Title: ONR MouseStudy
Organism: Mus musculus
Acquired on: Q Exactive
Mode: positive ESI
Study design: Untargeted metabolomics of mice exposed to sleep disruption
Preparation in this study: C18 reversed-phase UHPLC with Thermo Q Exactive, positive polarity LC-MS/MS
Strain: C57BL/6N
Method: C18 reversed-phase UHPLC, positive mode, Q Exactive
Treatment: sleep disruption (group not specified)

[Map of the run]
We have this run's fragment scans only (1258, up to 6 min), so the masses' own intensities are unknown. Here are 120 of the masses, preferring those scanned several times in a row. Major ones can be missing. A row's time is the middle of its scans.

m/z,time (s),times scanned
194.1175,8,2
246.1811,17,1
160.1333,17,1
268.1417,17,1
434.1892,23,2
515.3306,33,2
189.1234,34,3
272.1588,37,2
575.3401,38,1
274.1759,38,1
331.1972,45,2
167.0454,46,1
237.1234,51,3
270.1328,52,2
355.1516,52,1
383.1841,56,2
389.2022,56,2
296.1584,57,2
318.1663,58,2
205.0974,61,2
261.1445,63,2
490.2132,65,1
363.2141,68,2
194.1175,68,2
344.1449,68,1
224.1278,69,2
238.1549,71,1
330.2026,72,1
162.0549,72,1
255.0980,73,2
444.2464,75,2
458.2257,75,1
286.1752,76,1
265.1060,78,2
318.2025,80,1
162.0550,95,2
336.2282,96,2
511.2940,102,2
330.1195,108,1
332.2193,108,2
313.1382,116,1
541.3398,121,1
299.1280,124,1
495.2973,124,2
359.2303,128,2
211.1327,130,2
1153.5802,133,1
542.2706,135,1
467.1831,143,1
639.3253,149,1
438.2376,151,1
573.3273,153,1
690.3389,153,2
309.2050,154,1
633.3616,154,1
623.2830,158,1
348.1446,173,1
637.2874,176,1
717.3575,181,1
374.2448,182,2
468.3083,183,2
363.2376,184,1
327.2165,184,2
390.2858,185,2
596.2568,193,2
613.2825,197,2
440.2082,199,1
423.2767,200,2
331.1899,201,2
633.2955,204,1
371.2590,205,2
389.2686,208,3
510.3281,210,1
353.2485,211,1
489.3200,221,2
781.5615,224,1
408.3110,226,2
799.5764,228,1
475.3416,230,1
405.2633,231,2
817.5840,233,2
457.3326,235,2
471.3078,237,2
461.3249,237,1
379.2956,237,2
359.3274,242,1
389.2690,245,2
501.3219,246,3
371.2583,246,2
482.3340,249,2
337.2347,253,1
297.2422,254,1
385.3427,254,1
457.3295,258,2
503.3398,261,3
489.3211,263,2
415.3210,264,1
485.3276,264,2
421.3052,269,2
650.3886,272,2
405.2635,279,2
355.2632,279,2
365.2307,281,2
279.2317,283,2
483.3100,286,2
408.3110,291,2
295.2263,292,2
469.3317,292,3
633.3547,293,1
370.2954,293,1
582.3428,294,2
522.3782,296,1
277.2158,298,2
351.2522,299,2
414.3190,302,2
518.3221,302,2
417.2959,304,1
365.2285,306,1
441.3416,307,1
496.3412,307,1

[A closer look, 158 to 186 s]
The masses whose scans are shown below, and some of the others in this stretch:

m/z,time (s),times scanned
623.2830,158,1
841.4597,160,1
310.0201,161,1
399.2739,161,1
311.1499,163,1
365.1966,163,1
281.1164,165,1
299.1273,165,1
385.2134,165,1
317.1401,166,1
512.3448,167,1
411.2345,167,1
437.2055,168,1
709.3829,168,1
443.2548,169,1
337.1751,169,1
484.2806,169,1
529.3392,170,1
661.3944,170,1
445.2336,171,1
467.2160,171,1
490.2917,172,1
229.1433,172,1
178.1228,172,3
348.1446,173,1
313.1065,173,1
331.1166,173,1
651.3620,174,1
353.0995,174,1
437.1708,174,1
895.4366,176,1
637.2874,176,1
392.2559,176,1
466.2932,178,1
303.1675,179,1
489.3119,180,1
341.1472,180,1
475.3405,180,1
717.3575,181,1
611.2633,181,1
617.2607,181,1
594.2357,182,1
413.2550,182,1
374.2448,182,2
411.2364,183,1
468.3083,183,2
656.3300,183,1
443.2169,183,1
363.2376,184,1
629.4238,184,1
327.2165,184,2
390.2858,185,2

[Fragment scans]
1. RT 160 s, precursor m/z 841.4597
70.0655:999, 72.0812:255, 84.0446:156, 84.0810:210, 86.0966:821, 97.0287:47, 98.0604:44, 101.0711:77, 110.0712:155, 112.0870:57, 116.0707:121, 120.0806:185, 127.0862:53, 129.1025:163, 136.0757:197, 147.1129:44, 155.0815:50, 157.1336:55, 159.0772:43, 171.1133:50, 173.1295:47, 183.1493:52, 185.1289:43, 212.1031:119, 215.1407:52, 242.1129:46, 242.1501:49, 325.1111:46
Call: Low-mass fragments fit 120.0806 C8H10N+, 116.0707 C5H10NO2+, 101.0711 C4H9N2O+, 86.0966 C5H12N+, 84.0810 C5H10N+, 84.0446 C4H6NO+, 72.0812 C4H10N+, 70.0655 C4H8N+. No formula scored well. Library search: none.

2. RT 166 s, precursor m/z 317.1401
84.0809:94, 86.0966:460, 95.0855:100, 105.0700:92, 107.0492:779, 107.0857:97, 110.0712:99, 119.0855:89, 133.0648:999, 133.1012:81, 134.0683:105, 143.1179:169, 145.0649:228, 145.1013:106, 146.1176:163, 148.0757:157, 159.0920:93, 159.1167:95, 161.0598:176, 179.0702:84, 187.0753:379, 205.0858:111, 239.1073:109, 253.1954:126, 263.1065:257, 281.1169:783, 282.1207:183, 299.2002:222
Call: Low-mass fragments fit 159.1167 C12H15+, 159.0920 C10H11N2+, 145.1013 C11H13+, 133.1012 C10H13+, 119.0855 C9H11+, 107.0857 C8H11+, 105.0700 C8H9+, 95.0855 C7H11+, 86.0966 C5H12N+, 84.0809 C5H10N+. No formula scored well. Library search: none.

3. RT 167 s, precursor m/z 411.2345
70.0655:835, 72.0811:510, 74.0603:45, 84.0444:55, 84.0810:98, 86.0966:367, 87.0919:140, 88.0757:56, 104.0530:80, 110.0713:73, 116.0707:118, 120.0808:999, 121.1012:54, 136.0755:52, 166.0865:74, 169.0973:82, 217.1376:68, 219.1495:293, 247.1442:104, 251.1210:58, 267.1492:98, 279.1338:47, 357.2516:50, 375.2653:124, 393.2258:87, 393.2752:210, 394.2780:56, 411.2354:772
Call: Low-mass fragments fit 121.1012 C9H13+, 120.0808 C8H10N+, 116.0707 C5H10NO2+, 88.0757 C4H10NO+, 87.0919 C4H11N2+, 86.0966 C5H12N+, 84.0810 C5H10N+, 84.0444 C4H6NO+, 72.0811 C4H10N+, 70.0655 C4H8N+. Formula candidates: C18H31N6O5+, score 0.33. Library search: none.

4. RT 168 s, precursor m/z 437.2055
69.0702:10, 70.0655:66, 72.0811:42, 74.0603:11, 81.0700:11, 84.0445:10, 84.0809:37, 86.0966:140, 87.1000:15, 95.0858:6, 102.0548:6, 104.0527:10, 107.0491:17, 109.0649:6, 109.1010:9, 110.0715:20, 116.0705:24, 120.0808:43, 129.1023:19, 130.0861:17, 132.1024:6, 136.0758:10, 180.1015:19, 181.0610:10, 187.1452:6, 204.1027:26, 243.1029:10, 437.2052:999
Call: C23H30N2NaO5+; most likely C23H30N2O5 as [M+Na]+. No structure assigned. Class: Phenols. Another ion of the same compound would help confirm this.
Peak assignments: 69.0702 C5H9+ | 70.0655 C4H8N+ | 72.0811 C4H10N+ | 74.0603 C3H8NO+ | 81.0700 C6H9+ | 84.0445 C4H6NO+ | 84.0809 C5H10N+ | 86.0966 C5H12N+ | 102.0548 C4H8NO2+ | 107.0491 C7H7O+ | 109.0649 C7H9O+ | 109.1010 C8H13+ | 116.0705 C5H10NO2+ | 120.0808 C8H10N+ | 129.1023 C6H13N2O+ | 130.0861 C6H12NO2+ | 136.0758 C8H10NO+ | 180.1015 C10H14NO2+ | 181.0610 C8H9N2O3+ | 204.1027 C12H14NO2+ | 243.1029 C15H15O3+ | 437.2052 C23H30N2NaO5+ precursor

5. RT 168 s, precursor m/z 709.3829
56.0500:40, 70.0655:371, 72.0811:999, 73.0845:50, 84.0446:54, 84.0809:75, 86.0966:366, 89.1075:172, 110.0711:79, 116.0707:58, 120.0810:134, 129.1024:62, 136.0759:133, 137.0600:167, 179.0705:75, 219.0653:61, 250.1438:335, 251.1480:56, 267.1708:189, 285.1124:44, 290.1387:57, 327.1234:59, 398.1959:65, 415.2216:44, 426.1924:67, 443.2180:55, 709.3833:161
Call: Low-mass fragments fit 120.0810 C8H10N+, 116.0707 C5H10NO2+, 110.0711 C5H8N3+, 89.1075 C4H13N2+, 86.0966 C5H12N+, 84.0809 C5H10N+, 84.0446 C4H6NO+, 72.0811 C4H10N+, 70.0655 C4H8N+. No formula scored well. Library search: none.

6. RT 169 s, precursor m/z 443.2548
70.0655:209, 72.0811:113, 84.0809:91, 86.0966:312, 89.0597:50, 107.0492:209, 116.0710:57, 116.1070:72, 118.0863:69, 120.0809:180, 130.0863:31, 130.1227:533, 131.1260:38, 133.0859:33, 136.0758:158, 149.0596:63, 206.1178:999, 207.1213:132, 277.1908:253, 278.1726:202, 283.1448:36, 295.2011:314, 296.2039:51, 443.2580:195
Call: C25H35N2O5+; most likely C25H34N2O5 as [M+H]+. No structure assigned. This scan alone may not settle the call.
Peak assignments: 70.0655 C4H8N+ | 72.0811 C4H10N+ | 84.0809 C5H10N+ | 86.0966 C5H12N+ | 107.0492 C7H7O+ | 116.0710 C5H10NO2+ | 116.1070 C6H14NO+ | 118.0863 C5H12NO2+ | 120.0809 C8H10N+ | 130.1227 C7H16NO+ | 136.0758 C8H10NO+ | 149.0596 C9H9O2+ | 206.1178 C12H16NO2+ | 277.1908 C16H25N2O2+ | 295.2011 C16H27N2O3+ | 443.2580 C25H35N2O5+ precursor
Possible structures for C25H34N2O5 [M+H]+ (probability): 0.13 O=C(CCc1ccc(O)cc1)NCCCN(CCCCO)C(=O)CCc1ccc(O)cc1 (in silico) | 0.87 not listed

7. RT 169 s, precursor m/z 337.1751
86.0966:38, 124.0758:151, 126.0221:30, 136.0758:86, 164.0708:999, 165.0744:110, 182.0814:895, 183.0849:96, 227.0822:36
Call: Best ion formula, uncertain: C17H25N2O5+. Another ion of the same compound would help confirm this.
Peak assignments: 124.0758 C7H10NO+ | 136.0758 C8H10NO+ | 164.0708 C9H10NO2+ | 182.0814 C9H12NO3+

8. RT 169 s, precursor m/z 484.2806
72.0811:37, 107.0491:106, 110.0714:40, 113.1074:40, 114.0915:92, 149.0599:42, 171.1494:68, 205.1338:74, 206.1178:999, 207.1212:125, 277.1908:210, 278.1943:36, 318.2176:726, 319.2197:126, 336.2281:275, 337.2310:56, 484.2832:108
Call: Tentatively CC(=O)NCCCCN(CCCNC(=O)CCc1ccc(O)cc1)C(=O)CCc1ccc(O)cc1 (C27H37N3O5, [M+H]+). Class: Phenols.
Peak assignments: 107.0491 C7H7O+ | 110.0714 C5H8N3+ | 113.1074 C6H13N2+ | 114.0915 C6H12NO+ | 149.0599 C9H9O2+ | 171.1494 C9H19N2O+ | 205.1338 C12H17N2O+ | 206.1178 C12H16NO2+ | 277.1908 C16H25N2O2+ | 318.2176 C18H28N3O2+ | 336.2281 C18H30N3O3+ | 484.2832 C27H38N3O5+ precursor
Possible structures for C27H37N3O5 [M+H]+ (probability): 0.66 CC(=O)NCCCCN(CCCNC(=O)CCc1ccc(O)cc1)C(=O)CCc1ccc(O)cc1 | 0.34 not listed

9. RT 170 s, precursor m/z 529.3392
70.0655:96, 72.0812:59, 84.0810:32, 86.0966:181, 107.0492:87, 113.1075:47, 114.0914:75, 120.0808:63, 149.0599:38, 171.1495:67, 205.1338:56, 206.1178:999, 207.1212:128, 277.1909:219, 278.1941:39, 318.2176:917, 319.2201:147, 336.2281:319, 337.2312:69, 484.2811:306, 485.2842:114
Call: Neutral losses: C2H7N to 484.2811. Low-mass fragments fit 120.0808 C8H10N+, 86.0966 C5H12N+, 72.0812 C4H10N+, 70.0655 C4H8N+. No formula scored well. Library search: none.

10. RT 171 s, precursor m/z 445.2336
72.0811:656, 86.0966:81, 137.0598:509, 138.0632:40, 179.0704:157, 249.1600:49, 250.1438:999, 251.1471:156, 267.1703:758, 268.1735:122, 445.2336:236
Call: Tentatively JBIR-94, COc1cc(CCC(=O)NCCCCNC(=O)CCc2ccc(O)c(OC)c2)ccc1O (C24H32N2O6, [M+H]+). Class: Phenols.
Peak assignments: 72.0811 C4H10N+ | 86.0966 C5H12N+ | 137.0598 C8H9O2+ | 179.0704 C10H11O3+ | 249.1600 C14H21N2O2+ | 250.1438 C14H20NO3+ | 267.1703 C14H23N2O3+ | 445.2336 C24H33N2O6+ precursor
Possible structures for C24H32N2O6 [M+H]+ (probability): 0.70 JBIR-94, COc1cc(CCC(=O)NCCCCNC(=O)CCc2ccc(O)c(OC)c2)ccc1O | 0.30 not listed

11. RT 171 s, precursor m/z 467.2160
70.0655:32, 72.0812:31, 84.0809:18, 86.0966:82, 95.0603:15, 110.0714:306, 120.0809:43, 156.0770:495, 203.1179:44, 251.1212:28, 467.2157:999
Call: Elutes with scan 10, and the two masses fit one molecule, C24H32N2O6, as [M+H]+ there and [M+Na]+ here. So this ion is probably C24H32N2NaO6+.

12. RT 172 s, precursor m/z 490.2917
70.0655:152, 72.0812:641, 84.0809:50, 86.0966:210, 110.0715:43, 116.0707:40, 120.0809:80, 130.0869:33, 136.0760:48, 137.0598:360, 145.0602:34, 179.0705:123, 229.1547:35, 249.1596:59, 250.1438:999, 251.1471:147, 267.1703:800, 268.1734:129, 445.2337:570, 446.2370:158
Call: Best ion formula, uncertain: C26H40N3O6+.
Peak assignments: 70.0655 C4H8N+ | 72.0812 C4H10N+ | 84.0809 C5H10N+ | 86.0966 C5H12N+ | 110.0715 C5H8N3+ | 120.0809 C8H10N+ | 136.0760 C8H10NO+ | 137.0598 C8H9O2+ | 179.0705 C10H11O3+ | 249.1596 C14H21N2O2+ | 250.1438 C14H20NO3+ | 267.1703 C14H23N2O3+ | 445.2337 C24H33N2O6+

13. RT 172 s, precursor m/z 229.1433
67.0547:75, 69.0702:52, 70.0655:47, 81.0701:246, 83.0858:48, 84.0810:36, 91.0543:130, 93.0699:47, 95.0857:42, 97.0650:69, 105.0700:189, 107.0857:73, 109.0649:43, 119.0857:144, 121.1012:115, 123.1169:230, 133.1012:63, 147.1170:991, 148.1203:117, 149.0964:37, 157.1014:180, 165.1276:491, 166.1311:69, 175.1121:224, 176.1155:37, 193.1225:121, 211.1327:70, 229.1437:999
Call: Likely the lipid FA 12:2;O2 (C12H20O4, [M+H]+).
Peak assignments: 67.0547 C5H7+ | 69.0702 C5H9+ | 81.0701 C6H9+ | 83.0858 C6H11+ | 91.0543 C7H7+ | 93.0699 C7H9+ | 95.0857 C7H11+ | 97.0650 C6H9O+ | 105.0700 C8H9+ | 107.0857 C8H11+ | 109.0649 C7H9O+ | 119.0857 C9H11+ | 121.1012 C9H13+ | 123.1169 C9H15+ | 133.1012 C10H13+ | 147.1170 C11H15+ | 157.1014 C12H13+ | 165.1276 C11H17O+ | 175.1121 C12H15O+ | 193.1225 C12H17O2+ | 211.1327 C12H19O3+ | 229.1437 C12H21O4+ precursor

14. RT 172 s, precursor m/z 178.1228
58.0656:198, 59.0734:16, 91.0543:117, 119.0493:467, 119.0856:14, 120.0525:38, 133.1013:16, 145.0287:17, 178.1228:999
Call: Composition C11H16NO+; not identified further. Class: Benzene and substituted derivatives.
Peak assignments: 58.0656 C3H8N+ | 91.0543 C7H7+ | 119.0493 C8H7O+ | 178.1228 C11H16NO+ precursor
Possible structures for C11H16NO [M]+ (probability): 0.34 (3-formylphenyl)methyl-trimethylazanium, C[N+](C)(C)Cc1cccc(C=O)c1 | 0.27 (2-formylphenyl)methyl-trimethylazanium, C[N+](C)(C)Cc1ccccc1C=O | 0.16 trimethyl(phenacyl)azanium, C[N+](C)(C)CC(=O)c1ccccc1 | 0.04 (4-formylphenyl)methyl-trimethylazanium, C[N+](C)(C)Cc1ccc(C=O)cc1 | 0.19 not listed

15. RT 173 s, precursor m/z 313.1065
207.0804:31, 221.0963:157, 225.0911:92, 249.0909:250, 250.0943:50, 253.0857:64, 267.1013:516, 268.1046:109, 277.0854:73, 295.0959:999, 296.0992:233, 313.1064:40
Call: C18H17O5+; most likely C18H16O5 as [M+H]+. No structure assigned.
Peak assignments: 221.0963 C16H13O+ | 225.0911 C15H13O2+ | 249.0909 C17H13O2+ | 253.0857 C16H13O3+ | 267.1013 C17H15O3+ | 277.0854 C18H13O3+ | 295.0959 C18H15O4+ | 313.1064 C18H17O5+ precursor

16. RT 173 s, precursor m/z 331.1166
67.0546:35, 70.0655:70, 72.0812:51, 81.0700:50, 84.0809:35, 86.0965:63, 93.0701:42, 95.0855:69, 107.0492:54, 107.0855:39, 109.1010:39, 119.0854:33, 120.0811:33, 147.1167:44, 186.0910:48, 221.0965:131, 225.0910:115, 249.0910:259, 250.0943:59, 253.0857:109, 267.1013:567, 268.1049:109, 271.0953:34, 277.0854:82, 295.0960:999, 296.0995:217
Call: Best ion formula, uncertain: C18H19O6+. Another ion of the same compound would help confirm this.
Peak assignments: 81.0700 C6H9+ | 93.0701 C7H9+ | 95.0855 C7H11+ | 107.0492 C7H7O+ | 147.1167 C11H15+ | 221.0965 C16H13O+ | 225.0910 C15H13O2+ | 249.0910 C17H13O2+ | 253.0857 C16H13O3+ | 267.1013 C17H15O3+ | 277.0854 C18H13O3+ | 295.0960 C18H15O4+

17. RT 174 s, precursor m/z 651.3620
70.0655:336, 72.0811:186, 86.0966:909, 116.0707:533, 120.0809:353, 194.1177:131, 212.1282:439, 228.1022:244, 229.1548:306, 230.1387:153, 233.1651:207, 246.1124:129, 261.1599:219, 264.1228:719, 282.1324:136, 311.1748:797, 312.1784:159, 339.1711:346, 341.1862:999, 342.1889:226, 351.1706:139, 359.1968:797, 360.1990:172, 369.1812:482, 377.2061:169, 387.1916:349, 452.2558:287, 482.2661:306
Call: Best ion formula, uncertain: C32H51N4O10+.
Peak assignments: 70.0655 C4H8N+ | 72.0811 C4H10N+ | 86.0966 C5H12N+ | 116.0707 C5H10NO2+ | 120.0809 C8H10N+ | 194.1177 C11H16NO2+ | 212.1282 C11H18NO3+ | 228.1022 C14H14NO2+ | 229.1548 C11H21N2O3+ | 230.1387 C11H20NO4+ | 233.1651 C14H21N2O+ | 246.1124 C14H16NO3+ | 261.1599 C15H21N2O2+ | 264.1228 C14H18NO4+ | 311.1748 C19H23N2O2+ | 339.1711 C20H23N2O3+ | 341.1862 C20H25N2O3+ | 351.1706 C21H23N2O3+ | 359.1968 C20H27N2O4+ | 369.1812 C21H25N2O4+ | 377.2061 C20H29N2O5+ | 387.1916 C21H27N2O5+ | 452.2558 C28H36O5+• | 482.2661 C29H38O6+•

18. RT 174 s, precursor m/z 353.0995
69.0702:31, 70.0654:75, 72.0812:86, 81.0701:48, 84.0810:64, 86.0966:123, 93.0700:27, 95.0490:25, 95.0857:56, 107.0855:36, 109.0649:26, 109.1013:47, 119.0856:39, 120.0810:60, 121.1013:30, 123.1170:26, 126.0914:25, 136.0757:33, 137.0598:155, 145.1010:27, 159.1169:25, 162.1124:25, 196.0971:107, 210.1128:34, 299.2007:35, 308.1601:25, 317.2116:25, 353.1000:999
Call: Low-mass fragments fit 159.1169 C12H15+, 145.1010 C11H13+, 123.1170 C9H15+, 121.1013 C9H13+, 120.0810 C8H10N+, 119.0856 C9H11+, 109.1013 C8H13+, 107.0855 C8H11+, 95.0857 C7H11+, 93.0700 C7H9+, 86.0966 C5H12N+, 84.0810 C5H10N+, 81.0701 C6H9+, 72.0812 C4H10N+, 70.0654 C4H8N+, 69.0702 C5H9+. No formula scored well. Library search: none.

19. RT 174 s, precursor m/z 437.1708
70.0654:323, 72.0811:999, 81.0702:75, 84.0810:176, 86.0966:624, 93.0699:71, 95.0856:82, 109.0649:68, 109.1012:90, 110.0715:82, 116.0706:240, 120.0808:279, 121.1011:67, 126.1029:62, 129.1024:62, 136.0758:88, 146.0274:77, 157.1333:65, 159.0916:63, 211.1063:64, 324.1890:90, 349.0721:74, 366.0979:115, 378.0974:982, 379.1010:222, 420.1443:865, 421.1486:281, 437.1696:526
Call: Best ion formula, uncertain: C24H25N2O6+.
Peak assignments: 70.0654 C4H8N+ | 72.0811 C4H10N+ | 81.0702 C6H9+ | 84.0810 C5H10N+ | 86.0966 C5H12N+ | 93.0699 C7H9+ | 95.0856 C7H11+ | 109.0649 C7H9O+ | 109.1012 C8H13+ | 116.0706 C5H10NO2+ | 120.0808 C8H10N+ | 121.1011 C9H13+ | 129.1024 C6H13N2O+ | 136.0758 C8H10NO+ | 157.1333 C8H17N2O+ | 159.0916 C10H11N2+ | 349.0721 C20H13O6+ | 366.0979 C20H16NO6+ | 378.0974 C21H16NO6+ | 420.1443 C24H22NO6+ | 437.1696 C24H25N2O6+ precursor

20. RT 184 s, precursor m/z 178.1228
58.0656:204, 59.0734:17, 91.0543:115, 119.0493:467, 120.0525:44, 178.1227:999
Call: Composition C11H16NO+; not identified further. Class: Benzene and substituted derivatives.
Peak assignments: 58.0656 C3H8N+ | 91.0543 C7H7+ | 119.0493 C8H7O+ | 178.1227 C11H16NO+ precursor
Possible structures for C11H16NO [M]+ (probability): 0.34 (3-formylphenyl)methyl-trimethylazanium, C[N+](C)(C)Cc1cccc(C=O)c1 | 0.27 (2-formylphenyl)methyl-trimethylazanium, C[N+](C)(C)Cc1ccccc1C=O | 0.16 trimethyl(phenacyl)azanium, C[N+](C)(C)CC(=O)c1ccccc1 | 0.04 (4-formylphenyl)methyl-trimethylazanium, C[N+](C)(C)Cc1ccc(C=O)cc1 | 0.19 not listed

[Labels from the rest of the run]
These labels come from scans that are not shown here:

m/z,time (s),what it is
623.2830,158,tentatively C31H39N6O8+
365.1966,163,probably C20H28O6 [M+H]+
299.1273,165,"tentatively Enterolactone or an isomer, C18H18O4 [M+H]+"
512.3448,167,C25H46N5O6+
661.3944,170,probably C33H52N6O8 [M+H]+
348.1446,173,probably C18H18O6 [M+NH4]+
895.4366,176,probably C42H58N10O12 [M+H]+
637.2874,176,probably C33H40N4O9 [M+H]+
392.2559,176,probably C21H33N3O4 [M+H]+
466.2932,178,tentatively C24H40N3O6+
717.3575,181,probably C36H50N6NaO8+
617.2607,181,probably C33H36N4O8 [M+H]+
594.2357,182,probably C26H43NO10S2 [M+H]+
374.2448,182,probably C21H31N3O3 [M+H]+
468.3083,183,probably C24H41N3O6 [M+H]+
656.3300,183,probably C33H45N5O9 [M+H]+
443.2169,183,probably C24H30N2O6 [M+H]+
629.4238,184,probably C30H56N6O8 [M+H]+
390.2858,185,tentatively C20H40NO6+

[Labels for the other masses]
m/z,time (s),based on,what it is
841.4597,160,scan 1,not assigned
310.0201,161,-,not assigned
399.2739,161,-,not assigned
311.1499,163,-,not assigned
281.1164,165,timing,probably [M+H-H2O]+ of the molecule that gives 299.1273 (tentatively Enterolactone or an isomer)
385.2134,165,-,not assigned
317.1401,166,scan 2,not assigned
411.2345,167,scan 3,not assigned
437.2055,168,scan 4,probably C23H30N2O5 [M+Na]+
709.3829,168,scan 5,not assigned
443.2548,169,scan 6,probably C25H34N2O5 [M+H]+
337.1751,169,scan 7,tentatively C17H25N2O5+
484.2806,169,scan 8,"tentatively CC(=O)NCCCCN(CCCNC(=O)CCc1ccc(O)cc1)C(=O)CCc1ccc(O)cc1, C27H37N3O5 [M+H]+"
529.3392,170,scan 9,not assigned
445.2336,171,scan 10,"tentatively JBIR-94, C24H32N2O6 [M+H]+"
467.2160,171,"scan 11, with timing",probably [M+Na]+ of the molecule that gives 445.2336 (tentatively JBIR-94)
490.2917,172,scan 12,tentatively C26H40N3O6+
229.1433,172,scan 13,"likely FA 12:2;O2, C12H20O4 [M+H]+"
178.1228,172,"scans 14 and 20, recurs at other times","C11H16NO+ (perhaps background, or a peak's tail)"
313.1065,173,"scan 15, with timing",probably [M+H-H2O]+ of the molecule that gives 348.1446 (C18H18O6)
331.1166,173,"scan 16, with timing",probably [M+H]+ of the molecule that gives 348.1446 (C18H18O6)
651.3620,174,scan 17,tentatively C32H51N4O10+
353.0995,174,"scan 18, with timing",probably [M+Na]+ of the molecule that gives 348.1446 (C18H18O6)
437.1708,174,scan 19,tentatively C24H25N2O6+
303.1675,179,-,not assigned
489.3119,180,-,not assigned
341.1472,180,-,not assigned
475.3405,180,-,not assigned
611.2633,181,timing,probably [M+NH4]+ of the molecule that gives 594.2357 (C26H43NO10S2)
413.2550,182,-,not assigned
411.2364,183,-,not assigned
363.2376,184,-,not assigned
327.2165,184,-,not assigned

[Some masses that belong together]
- At 165 s, 2 masses probably come from one molecule, tentatively Enterolactone or an isomer (C18H18O4): 299.1273 [M+H]+ and 281.1164 [M+H-H2O]+.
- At 171 s, 2 masses probably come from one molecule, tentatively JBIR-94 (C24H32N2O6): 445.2336 [M+H]+ and 467.2160 [M+Na]+.
- At 173 s, 4 masses probably come from one molecule, C18H18O6: 348.1446 [M+NH4]+, 331.1166 [M+H]+, 353.0995 [M+Na]+ and 313.1065 [M+H-H2O]+.
- At 182 s, 2 masses probably come from one molecule, C26H43NO10S2: 594.2357 [M+H]+ and 611.2633 [M+NH4]+.